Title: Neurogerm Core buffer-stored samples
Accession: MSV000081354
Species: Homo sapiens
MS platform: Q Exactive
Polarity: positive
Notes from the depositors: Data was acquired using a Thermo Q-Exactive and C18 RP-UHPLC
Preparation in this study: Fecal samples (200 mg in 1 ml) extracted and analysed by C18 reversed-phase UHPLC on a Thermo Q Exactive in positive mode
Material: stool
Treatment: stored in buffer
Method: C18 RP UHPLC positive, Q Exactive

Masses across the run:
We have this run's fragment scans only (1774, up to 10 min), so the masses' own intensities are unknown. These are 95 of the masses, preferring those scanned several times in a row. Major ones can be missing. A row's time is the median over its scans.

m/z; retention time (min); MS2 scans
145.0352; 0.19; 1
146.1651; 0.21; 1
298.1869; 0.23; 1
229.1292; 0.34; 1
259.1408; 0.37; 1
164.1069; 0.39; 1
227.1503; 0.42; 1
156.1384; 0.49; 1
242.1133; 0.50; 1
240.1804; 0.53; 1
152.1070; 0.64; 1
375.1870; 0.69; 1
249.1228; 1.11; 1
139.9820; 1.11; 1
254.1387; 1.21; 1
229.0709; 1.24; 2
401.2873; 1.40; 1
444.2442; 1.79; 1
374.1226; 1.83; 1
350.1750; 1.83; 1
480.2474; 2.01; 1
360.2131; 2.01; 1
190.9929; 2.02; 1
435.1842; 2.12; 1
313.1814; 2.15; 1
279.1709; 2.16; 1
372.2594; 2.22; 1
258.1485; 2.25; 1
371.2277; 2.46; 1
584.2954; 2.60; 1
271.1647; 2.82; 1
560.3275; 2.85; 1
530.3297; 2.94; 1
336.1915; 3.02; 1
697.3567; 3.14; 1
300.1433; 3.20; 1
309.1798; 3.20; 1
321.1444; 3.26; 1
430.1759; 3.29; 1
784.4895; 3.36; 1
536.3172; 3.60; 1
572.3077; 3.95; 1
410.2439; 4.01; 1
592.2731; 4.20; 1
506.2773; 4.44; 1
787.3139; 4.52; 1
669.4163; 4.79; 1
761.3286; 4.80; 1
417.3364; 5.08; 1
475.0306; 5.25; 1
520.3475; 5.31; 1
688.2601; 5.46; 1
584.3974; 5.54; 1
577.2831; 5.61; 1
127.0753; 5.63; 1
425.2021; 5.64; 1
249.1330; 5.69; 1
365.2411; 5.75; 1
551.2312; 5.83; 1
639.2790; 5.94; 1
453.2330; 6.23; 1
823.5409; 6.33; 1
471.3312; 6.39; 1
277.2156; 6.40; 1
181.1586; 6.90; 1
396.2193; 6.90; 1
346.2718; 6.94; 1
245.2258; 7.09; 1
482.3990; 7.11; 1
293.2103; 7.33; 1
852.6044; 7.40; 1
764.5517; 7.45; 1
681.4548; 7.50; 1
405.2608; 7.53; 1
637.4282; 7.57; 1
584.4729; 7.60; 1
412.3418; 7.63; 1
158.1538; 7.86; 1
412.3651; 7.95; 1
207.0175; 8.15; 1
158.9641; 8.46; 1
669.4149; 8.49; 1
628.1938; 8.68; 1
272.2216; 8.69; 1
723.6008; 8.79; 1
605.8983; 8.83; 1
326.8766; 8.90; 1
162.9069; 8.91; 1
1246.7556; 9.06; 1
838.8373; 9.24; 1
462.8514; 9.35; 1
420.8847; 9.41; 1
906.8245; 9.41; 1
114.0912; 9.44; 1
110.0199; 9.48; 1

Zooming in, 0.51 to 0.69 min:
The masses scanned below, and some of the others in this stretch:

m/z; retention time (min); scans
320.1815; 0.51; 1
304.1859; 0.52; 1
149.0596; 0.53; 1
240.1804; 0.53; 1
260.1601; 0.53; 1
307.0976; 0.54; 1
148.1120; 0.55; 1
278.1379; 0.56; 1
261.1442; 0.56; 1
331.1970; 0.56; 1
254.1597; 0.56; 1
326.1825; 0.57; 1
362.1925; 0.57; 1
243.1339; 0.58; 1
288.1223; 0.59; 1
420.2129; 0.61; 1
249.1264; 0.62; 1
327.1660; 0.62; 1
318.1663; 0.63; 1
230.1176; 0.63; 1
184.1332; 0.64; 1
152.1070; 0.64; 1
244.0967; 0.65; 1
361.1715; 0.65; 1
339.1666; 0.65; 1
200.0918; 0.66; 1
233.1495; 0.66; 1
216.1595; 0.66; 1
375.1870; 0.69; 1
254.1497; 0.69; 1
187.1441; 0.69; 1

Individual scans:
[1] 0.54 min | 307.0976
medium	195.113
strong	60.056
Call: No confident match or formula.

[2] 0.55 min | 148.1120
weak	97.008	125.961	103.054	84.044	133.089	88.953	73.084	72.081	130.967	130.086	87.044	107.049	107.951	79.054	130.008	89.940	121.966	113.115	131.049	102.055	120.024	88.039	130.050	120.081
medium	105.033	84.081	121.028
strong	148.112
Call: Best ion formula, uncertain: C10H14N+. This scan alone may not settle the call.

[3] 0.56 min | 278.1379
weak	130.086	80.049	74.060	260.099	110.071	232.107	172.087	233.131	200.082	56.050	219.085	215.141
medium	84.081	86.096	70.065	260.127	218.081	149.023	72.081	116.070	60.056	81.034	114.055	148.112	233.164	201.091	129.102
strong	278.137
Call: Best ion formula, uncertain: C15H20NO4+.
Peaks:
- 56.050 C3H6N+
- 70.065 C4H8N+
- 72.081 C4H10N+
- 74.060 C3H8NO+
- 80.049 C5H6N+
- 81.034 C5H5O+
- 84.081 C5H10N+
- 86.096 C5H12N+
- 114.055 C5H8NO2+
- 116.070 C5H10NO2+
- 130.086 C6H12NO2+
- 148.112 C10H14N+
- 149.023 C8H5O3+
- 201.091 C13H13O2+ loss of C2H7NO2
- 218.081 C12H12NO3+ loss of C3H8O
- 260.127 C15H18NO3+ loss of H2O
- 278.137 precursor

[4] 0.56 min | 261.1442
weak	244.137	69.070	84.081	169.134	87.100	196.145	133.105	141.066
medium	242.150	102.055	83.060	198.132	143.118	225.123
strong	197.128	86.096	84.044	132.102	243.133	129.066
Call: Ion C11H21N2O5+, likely [M+H]+ of C11H20N2O5; structure open. Likely class: Carboxylic acids and derivatives.
Ranked candidates for C11H20N2O5 [M+H]+:
- glutamylisoleucine, CCC(C)C(NC(=O)C(N)CCC(=O)O)C(=O)O (0.43)
- Glu-Leu, CC(C)CC(NC(=O)C(N)CCC(=O)O)C(=O)O (0.03)
- gamma-Glu-Ile, CCC(C)C(NC(=O)CCC(N)C(=O)O)C(=O)O (0.03)
- something else (0.51)
Peaks:
- 83.060 C4H7N2+
- 84.044 C4H6NO+
- 86.096 C5H12N+
- 102.055 C4H8NO2+
- 129.066 C5H9N2O2+
- 132.102 C6H14NO2+
- 143.118 C7H15N2O+
- 197.128 C10H17N2O2+ loss of CH2O2 + H2O
- 225.123 C11H17N2O3+ loss of 2 H2O
- 243.133 C11H19N2O4+ loss of H2O

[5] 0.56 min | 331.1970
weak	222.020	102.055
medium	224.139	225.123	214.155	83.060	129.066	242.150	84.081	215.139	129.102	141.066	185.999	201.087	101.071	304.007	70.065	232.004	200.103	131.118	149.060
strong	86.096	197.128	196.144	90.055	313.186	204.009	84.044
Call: Ion C14H27N4O5+, likely [M+H]+ of C14H26N4O5; structure open.
Peaks:
- 70.065 C4H8N+
- 83.060 C4H7N2+
- 84.044 C4H6NO+
- 84.081 C5H10N+
- 86.096 C5H12N+
- 90.055 C3H8NO2+
- 101.071 C4H9N2O+
- 102.055 C4H8NO2+
- 129.066 C5H9N2O2+
- 129.102 C6H13N2O+
- 131.118 C6H15N2O+
- 141.066 C6H9N2O2+
- 149.060 C9H9O2+
- 196.144 C10H18N3O+
- 197.128 C10H17N2O2+
- 200.103 C8H14N3O3+
- 201.087 C8H13N2O4+
- 214.155 C10H20N3O2+
- 215.139 C10H19N2O3+
- 224.139 C11H18N3O2+
- 225.123 C11H17N2O3+
- 242.150 C11H20N3O3+ loss of C3H7NO2
- 313.186 C14H25N4O4+ loss of H2O

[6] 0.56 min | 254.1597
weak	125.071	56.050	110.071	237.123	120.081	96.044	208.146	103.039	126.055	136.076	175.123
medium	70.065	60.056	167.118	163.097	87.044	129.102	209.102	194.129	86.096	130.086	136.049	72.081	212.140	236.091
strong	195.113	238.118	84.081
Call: Best ion formula, uncertain: C10H24NO6+. The call may need more than this one scan. Much of the strong signal is not assigned to this ion.

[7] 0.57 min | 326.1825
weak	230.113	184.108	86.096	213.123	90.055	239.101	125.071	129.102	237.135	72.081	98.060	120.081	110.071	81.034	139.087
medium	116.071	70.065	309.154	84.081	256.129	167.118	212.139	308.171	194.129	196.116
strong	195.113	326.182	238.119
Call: Best ion formula, uncertain: C14H24N5O4+.
Peaks:
- 70.065 C4H8N+
- 84.081 C5H10N+
- 86.096 C5H12N+
- 116.071 C5H10NO2+
- 167.118 C9H15N2O+
- 184.108 C8H14N3O2+
- 194.129 C10H16N3O+
- 195.113 C10H15N2O2+
- 212.139 C10H18N3O2+
- 213.123 C10H17N2O3+
- 230.113 C9H16N3O4+ loss of C5H8N2
- 238.119 C11H16N3O3+ loss of C3H8N2O
- 256.129 C11H18N3O4+ loss of C3H6N2
- 308.171 C14H22N5O3+ loss of H2O
- 326.182 precursor

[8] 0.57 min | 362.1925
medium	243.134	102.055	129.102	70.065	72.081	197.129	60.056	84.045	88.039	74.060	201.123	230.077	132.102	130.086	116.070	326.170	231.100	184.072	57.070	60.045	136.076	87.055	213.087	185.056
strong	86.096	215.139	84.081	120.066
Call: Ion C15H28N3O7+, likely [M+H]+ of C15H27N3O7; structure open.
Ranked candidates for C15H27N3O7 [M+H]+:
- Leu-Glu-Thr, CC(C)CC(N)C(=O)NC(CCC(=O)O)C(=O)NC(C(=O)O)C(C)O (0.09)
- Ile-Glu-Thr, CCC(C)C(N)C(=O)NC(CCC(=O)O)C(=O)NC(C(=O)O)C(C)O (0.05)
- Leu-Thr-Glu, CC(C)CC(N)C(=O)NC(C(=O)NC(CCC(=O)O)C(=O)O)C(C)O (0.04)
- something else (0.82)
Peaks:
- 57.070 C4H9+
- 60.045 C2H6NO+
- 70.065 C4H8N+
- 72.081 C4H10N+
- 74.060 C3H8NO+
- 84.045 C4H6NO+
- 84.081 C5H10N+
- 86.096 C5H12N+
- 87.055 C3H7N2O+
- 88.039 C3H6NO2+
- 102.055 C4H8NO2+
- 116.070 C5H10NO2+
- 120.066 C4H10NO3+
- 129.102 C6H13N2O+
- 130.086 C6H12NO2+
- 132.102 C6H14NO2+
- 136.076 C8H10NO+
- 184.072 C7H10N3O3+
- 185.056 C7H9N2O4+
- 197.129 C10H17N2O2+
- 201.123 C9H17N2O3+
- 213.087 C9H13N2O4+
- 215.139 C10H19N2O3+
- 230.077 C8H12N3O5+
- 243.134 C11H19N2O4+

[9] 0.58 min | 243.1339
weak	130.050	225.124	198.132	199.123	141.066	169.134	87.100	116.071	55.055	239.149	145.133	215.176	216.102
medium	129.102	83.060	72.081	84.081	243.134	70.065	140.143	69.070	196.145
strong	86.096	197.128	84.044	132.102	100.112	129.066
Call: Comes out with scan 4, and the two masses fit one molecule, C11H20N2O5, as [M+H]+ there and [M+H-H2O]+ here. The ion is then C11H19N2O4+.
Peaks:
- 55.055 C4H7+
- 69.070 C5H9+
- 70.065 C4H8N+
- 72.081 C4H10N+
- 84.044 C4H6NO+
- 84.081 C5H10N+
- 86.096 C5H12N+
- 100.112 C6H14N+
- 116.071 C5H10NO2+
- 129.066 C5H9N2O2+
- 132.102 C6H14NO2+
- 169.134 C9H17N2O+ loss of C2H2O3
- 197.128 C10H17N2O2+ loss of CH2O2
- 225.124 C11H17N2O3+ loss of H2O
- 243.134 precursor

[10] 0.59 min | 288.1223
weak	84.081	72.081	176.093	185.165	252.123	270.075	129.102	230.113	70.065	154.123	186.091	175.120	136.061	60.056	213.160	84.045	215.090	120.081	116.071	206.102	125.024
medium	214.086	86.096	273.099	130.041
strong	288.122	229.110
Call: Best ion formula, uncertain: C16H18NO4+.
Peaks:
- 70.065 C4H8N+
- 72.081 C4H10N+
- 84.081 C5H10N+
- 86.096 C5H12N+
- 130.041 C9H6O+•
- 186.091 C12H12NO+
- 214.086 C13H12NO2+ loss of C3H6O2
- 229.110 C14H15NO2+•
- 273.099 C15H15NO4+•
- 288.122 precursor

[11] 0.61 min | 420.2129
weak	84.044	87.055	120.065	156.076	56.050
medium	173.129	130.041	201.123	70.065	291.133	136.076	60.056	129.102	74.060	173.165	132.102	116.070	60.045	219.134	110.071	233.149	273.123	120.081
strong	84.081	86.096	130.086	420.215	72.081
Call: Best ion formula, uncertain: C21H30N3O6+. Likely class: Carboxylic acids and derivatives.
Peaks:
- 60.045 C2H6NO+
- 70.065 C4H8N+
- 72.081 C4H10N+
- 74.060 C3H8NO+
- 84.081 C5H10N+
- 86.096 C5H12N+
- 110.071 C5H8N3+
- 116.070 C5H10NO2+
- 120.081 C8H10N+
- 129.102 C6H13N2O+
- 130.041 C9H6O+•
- 130.086 C6H12NO2+
- 132.102 C6H14NO2+
- 136.076 C8H10NO+
- 173.129 C8H17N2O2+
- 173.165 C9H21N2O+
- 201.123 C9H17N2O3+
- 219.134 C9H19N2O4+
- 233.149 C10H21N2O4+
- 273.123 C15H17N2O3+
- 291.133 C15H19N2O4+
- 420.215 precursor

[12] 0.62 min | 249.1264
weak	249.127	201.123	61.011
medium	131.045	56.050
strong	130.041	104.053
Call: Tentatively met-val, CSCCC(N)C(=O)NC(C(=O)O)C(C)C or a related isomer (C10H20N2O3S, [M+H]+). Likely class: Carboxylic acids and derivatives. This scan alone may not settle the call.
Peaks:
- 56.050 C3H6N+
- 104.053 C4H10NS+
- 130.041 C9H6O+•
- 249.127 precursor

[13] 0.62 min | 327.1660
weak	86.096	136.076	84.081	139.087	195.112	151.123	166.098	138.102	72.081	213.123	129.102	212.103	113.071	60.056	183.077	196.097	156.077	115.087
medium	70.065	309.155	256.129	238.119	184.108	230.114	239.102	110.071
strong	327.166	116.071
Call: Ion C14H23N4O5+, likely [M+H]+ of C14H22N4O5; structure open.
Peaks:
- 70.065 C4H8N+
- 72.081 C4H10N+
- 84.081 C5H10N+
- 86.096 C5H12N+
- 110.071 C5H8N3+
- 113.071 C5H9N2O+
- 115.087 C5H11N2O+
- 116.071 C5H10NO2+
- 129.102 C6H13N2O+
- 136.076 C8H10NO+
- 138.102 C7H12N3+
- 139.087 C7H11N2O+
- 151.123 C9H15N2+
- 156.077 C6H10N3O2+
- 166.098 C8H12N3O+
- 183.077 C8H11N2O3+
- 184.108 C8H14N3O2+
- 195.112 C10H15N2O2+
- 196.097 C10H14NO3+
- 212.103 C9H14N3O3+
- 213.123 C10H17N2O3+
- 230.114 C9H16N3O4+ loss of C5H7NO
- 238.119 C11H16N3O3+ loss of C3H7NO2
- 239.102 C11H15N2O4+ loss of C3H8N2O
- 256.129 C11H18N3O4+ loss of C3H5NO
- 309.155 C14H21N4O4+ loss of H2O
- 327.166 precursor

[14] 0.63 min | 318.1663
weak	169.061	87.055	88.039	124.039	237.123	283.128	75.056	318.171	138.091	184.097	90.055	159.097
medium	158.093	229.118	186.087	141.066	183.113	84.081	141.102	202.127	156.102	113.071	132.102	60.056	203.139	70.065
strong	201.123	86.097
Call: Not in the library, but it fragments like aspartylleucine (CC(C)CC(NC(=O)C(N)CC(=O)O)C(=O)O) offset by +71.0371 = +C3H5NO. (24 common, 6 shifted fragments) So [M+H]+ of C13H23N3O6. The link is tentative.
Peaks:
- 70.065 C4H8N+
- 84.081 C5H10N+
- 86.097 C5H12N+
- 87.055 C3H7N2O+
- 88.039 C3H6NO2+
- 124.039 C6H6NO2+
- 132.102 C6H14NO2+
- 141.066 C6H9N2O2+
- 141.102 C7H13N2O+
- 156.102 C8H14NO2+
- 158.093 C6H12N3O2+
- 169.061 C7H9N2O3+
- 183.113 C9H15N2O2+
- 184.097 C9H14NO3+
- 186.087 C7H12N3O3+
- 201.123 C9H17N2O3+
- 203.139 C9H19N2O3+
- 229.118 C10H17N2O4+ loss of C3H7NO2
- 237.123 C12H17N2O3+
- 283.128 C13H19N2O5+ loss of H2O + NH3

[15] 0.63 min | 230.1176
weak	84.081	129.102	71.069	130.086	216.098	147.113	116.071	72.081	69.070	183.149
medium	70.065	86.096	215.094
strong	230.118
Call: Ion C14H16NO2+, likely [M+H]+ of C14H15NO2; structure open.
Peaks:
- 70.065 C4H8N+
- 84.081 C5H10N+
- 130.086 C6H12NO2+
- 215.094 C13H13NO2+•
- 230.118 precursor

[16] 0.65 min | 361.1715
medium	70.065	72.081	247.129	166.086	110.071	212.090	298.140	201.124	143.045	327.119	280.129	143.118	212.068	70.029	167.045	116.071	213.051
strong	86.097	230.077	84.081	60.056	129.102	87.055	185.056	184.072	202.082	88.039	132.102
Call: Fragments with one fitting formula: 143.118 C7H15N2O+, 143.045 C5H7N2O3+, 132.102 C6H14NO2+, 129.102 C6H13N2O+, 116.071 C5H10NO2+, 110.071 C5H8N3+, 88.039 C3H6NO2+, 87.055 C3H7N2O+, 86.097 C5H12N+, 84.081 C5H10N+, 72.081 C4H10N+, 70.065 C4H8N+, 70.029 C3H4NO+. Commonly read as 110.071 (histidine immonium), 84.081 (lysine or pipecolate immonium), 70.065 (proline immonium), though other structures fit.

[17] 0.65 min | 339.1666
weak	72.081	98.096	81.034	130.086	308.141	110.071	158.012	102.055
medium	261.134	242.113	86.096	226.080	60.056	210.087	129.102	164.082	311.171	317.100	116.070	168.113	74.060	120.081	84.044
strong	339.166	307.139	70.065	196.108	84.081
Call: Precursor loses CO to 311.171. Fragments with one fitting formula: 129.102 C6H13N2O+, 120.081 C8H10N+, 116.070 C5H10NO2+, 110.071 C5H8N3+, 102.055 C4H8NO2+, 98.096 C6H12N+, 86.096 C5H12N+, 84.081 C5H10N+, 84.044 C4H6NO+, 81.034 C5H5O+, 74.060 C3H8NO+, 72.081 C4H10N+, 70.065 C4H8N+. Commonly read as 86.096 (leucine or isoleucine immonium), 84.081 (lysine or pipecolate immonium), 70.065 (proline immonium), though other structures fit. Tentative formulas, best first: C15H23N4O5+, score 0.14.

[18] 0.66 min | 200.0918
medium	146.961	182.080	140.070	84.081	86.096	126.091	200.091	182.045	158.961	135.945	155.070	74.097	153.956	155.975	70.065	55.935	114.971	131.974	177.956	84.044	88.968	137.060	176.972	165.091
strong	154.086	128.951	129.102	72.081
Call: Composition C9H14NO4+; not identified further.
Peaks:
- 70.065 C4H8N+
- 72.081 C4H10N+
- 84.044 C4H6NO+
- 84.081 C5H10N+
- 86.096 C5H12N+
- 126.091 C7H12NO+ loss of C2H2O3
- 137.060 C8H9O2+ loss of CH5NO2
- 140.070 C7H10NO2+ loss of C2H4O2
- 154.086 C8H12NO2+ loss of CH2O2
- 155.070 C8H11O3+ loss of CH3NO
- 182.080 C9H12NO3+ loss of H2O
- 200.091 precursor

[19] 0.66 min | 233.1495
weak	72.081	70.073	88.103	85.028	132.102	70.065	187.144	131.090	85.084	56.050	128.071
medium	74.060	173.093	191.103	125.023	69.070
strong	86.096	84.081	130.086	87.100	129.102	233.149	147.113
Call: Ion C10H21N2O4+, likely [M+H]+ of C10H20N2O4; structure open. Likely class: Carboxylic acids and derivatives.
Peaks:
- 69.070 C5H9+
- 74.060 C3H8NO+
- 84.081 C5H10N+
- 86.096 C5H12N+
- 125.023 C6H5O3+
- 129.102 C6H13N2O+
- 130.086 C6H12NO2+
- 147.113 C6H15N2O2+ loss of C4H6O2
- 173.093 C7H13N2O3+ loss of C3H8O
- 191.103 C7H15N2O4+ loss of C3H6
- 233.149 precursor

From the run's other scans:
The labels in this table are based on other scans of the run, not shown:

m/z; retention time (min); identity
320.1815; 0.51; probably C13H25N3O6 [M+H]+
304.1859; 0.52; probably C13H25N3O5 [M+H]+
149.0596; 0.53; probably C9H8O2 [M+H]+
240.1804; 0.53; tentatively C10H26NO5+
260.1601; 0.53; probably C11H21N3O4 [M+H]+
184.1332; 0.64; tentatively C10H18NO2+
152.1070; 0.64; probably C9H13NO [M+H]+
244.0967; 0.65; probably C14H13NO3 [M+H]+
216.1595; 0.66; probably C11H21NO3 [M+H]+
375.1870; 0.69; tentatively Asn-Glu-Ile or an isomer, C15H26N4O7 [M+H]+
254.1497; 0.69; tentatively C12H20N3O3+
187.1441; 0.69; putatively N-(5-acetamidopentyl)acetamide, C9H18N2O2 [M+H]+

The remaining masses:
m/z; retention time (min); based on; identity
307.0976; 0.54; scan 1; unlabelled
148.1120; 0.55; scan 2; tentatively C10H14N+
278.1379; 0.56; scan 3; tentatively C15H20NO4+
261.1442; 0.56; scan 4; probably C11H20N2O5 [M+H]+
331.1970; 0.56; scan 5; probably C14H26N4O5 [M+H]+
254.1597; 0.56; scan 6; tentatively C10H24NO6+ (the spectrum may be mixed)
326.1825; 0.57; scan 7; tentatively C14H24N5O4+
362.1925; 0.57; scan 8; probably C15H27N3O7 [M+H]+
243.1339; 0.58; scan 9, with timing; probably [M+H-H2O]+ of the molecule that gives 261.1442 (C11H20N2O5)
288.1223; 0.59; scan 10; tentatively C16H18NO4+
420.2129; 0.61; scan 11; tentatively C21H30N3O6+
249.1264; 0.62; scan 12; tentatively met-val or an isomer, C10H20N2O3S [M+H]+
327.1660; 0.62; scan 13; probably C14H22N4O5 [M+H]+
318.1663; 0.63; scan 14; probably C13H23N3O6 [M+H]+
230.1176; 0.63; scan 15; probably C14H15NO2 [M+H]+
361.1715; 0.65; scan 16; unlabelled
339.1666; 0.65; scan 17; unlabelled
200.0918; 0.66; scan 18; C9H14NO4+
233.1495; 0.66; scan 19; probably C10H20N2O4 [M+H]+

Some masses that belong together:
- At 0.56 min, 2 masses probably come from one molecule, C11H20N2O5: 261.1442 [M+H]+ and 243.1339 [M+H-H2O]+.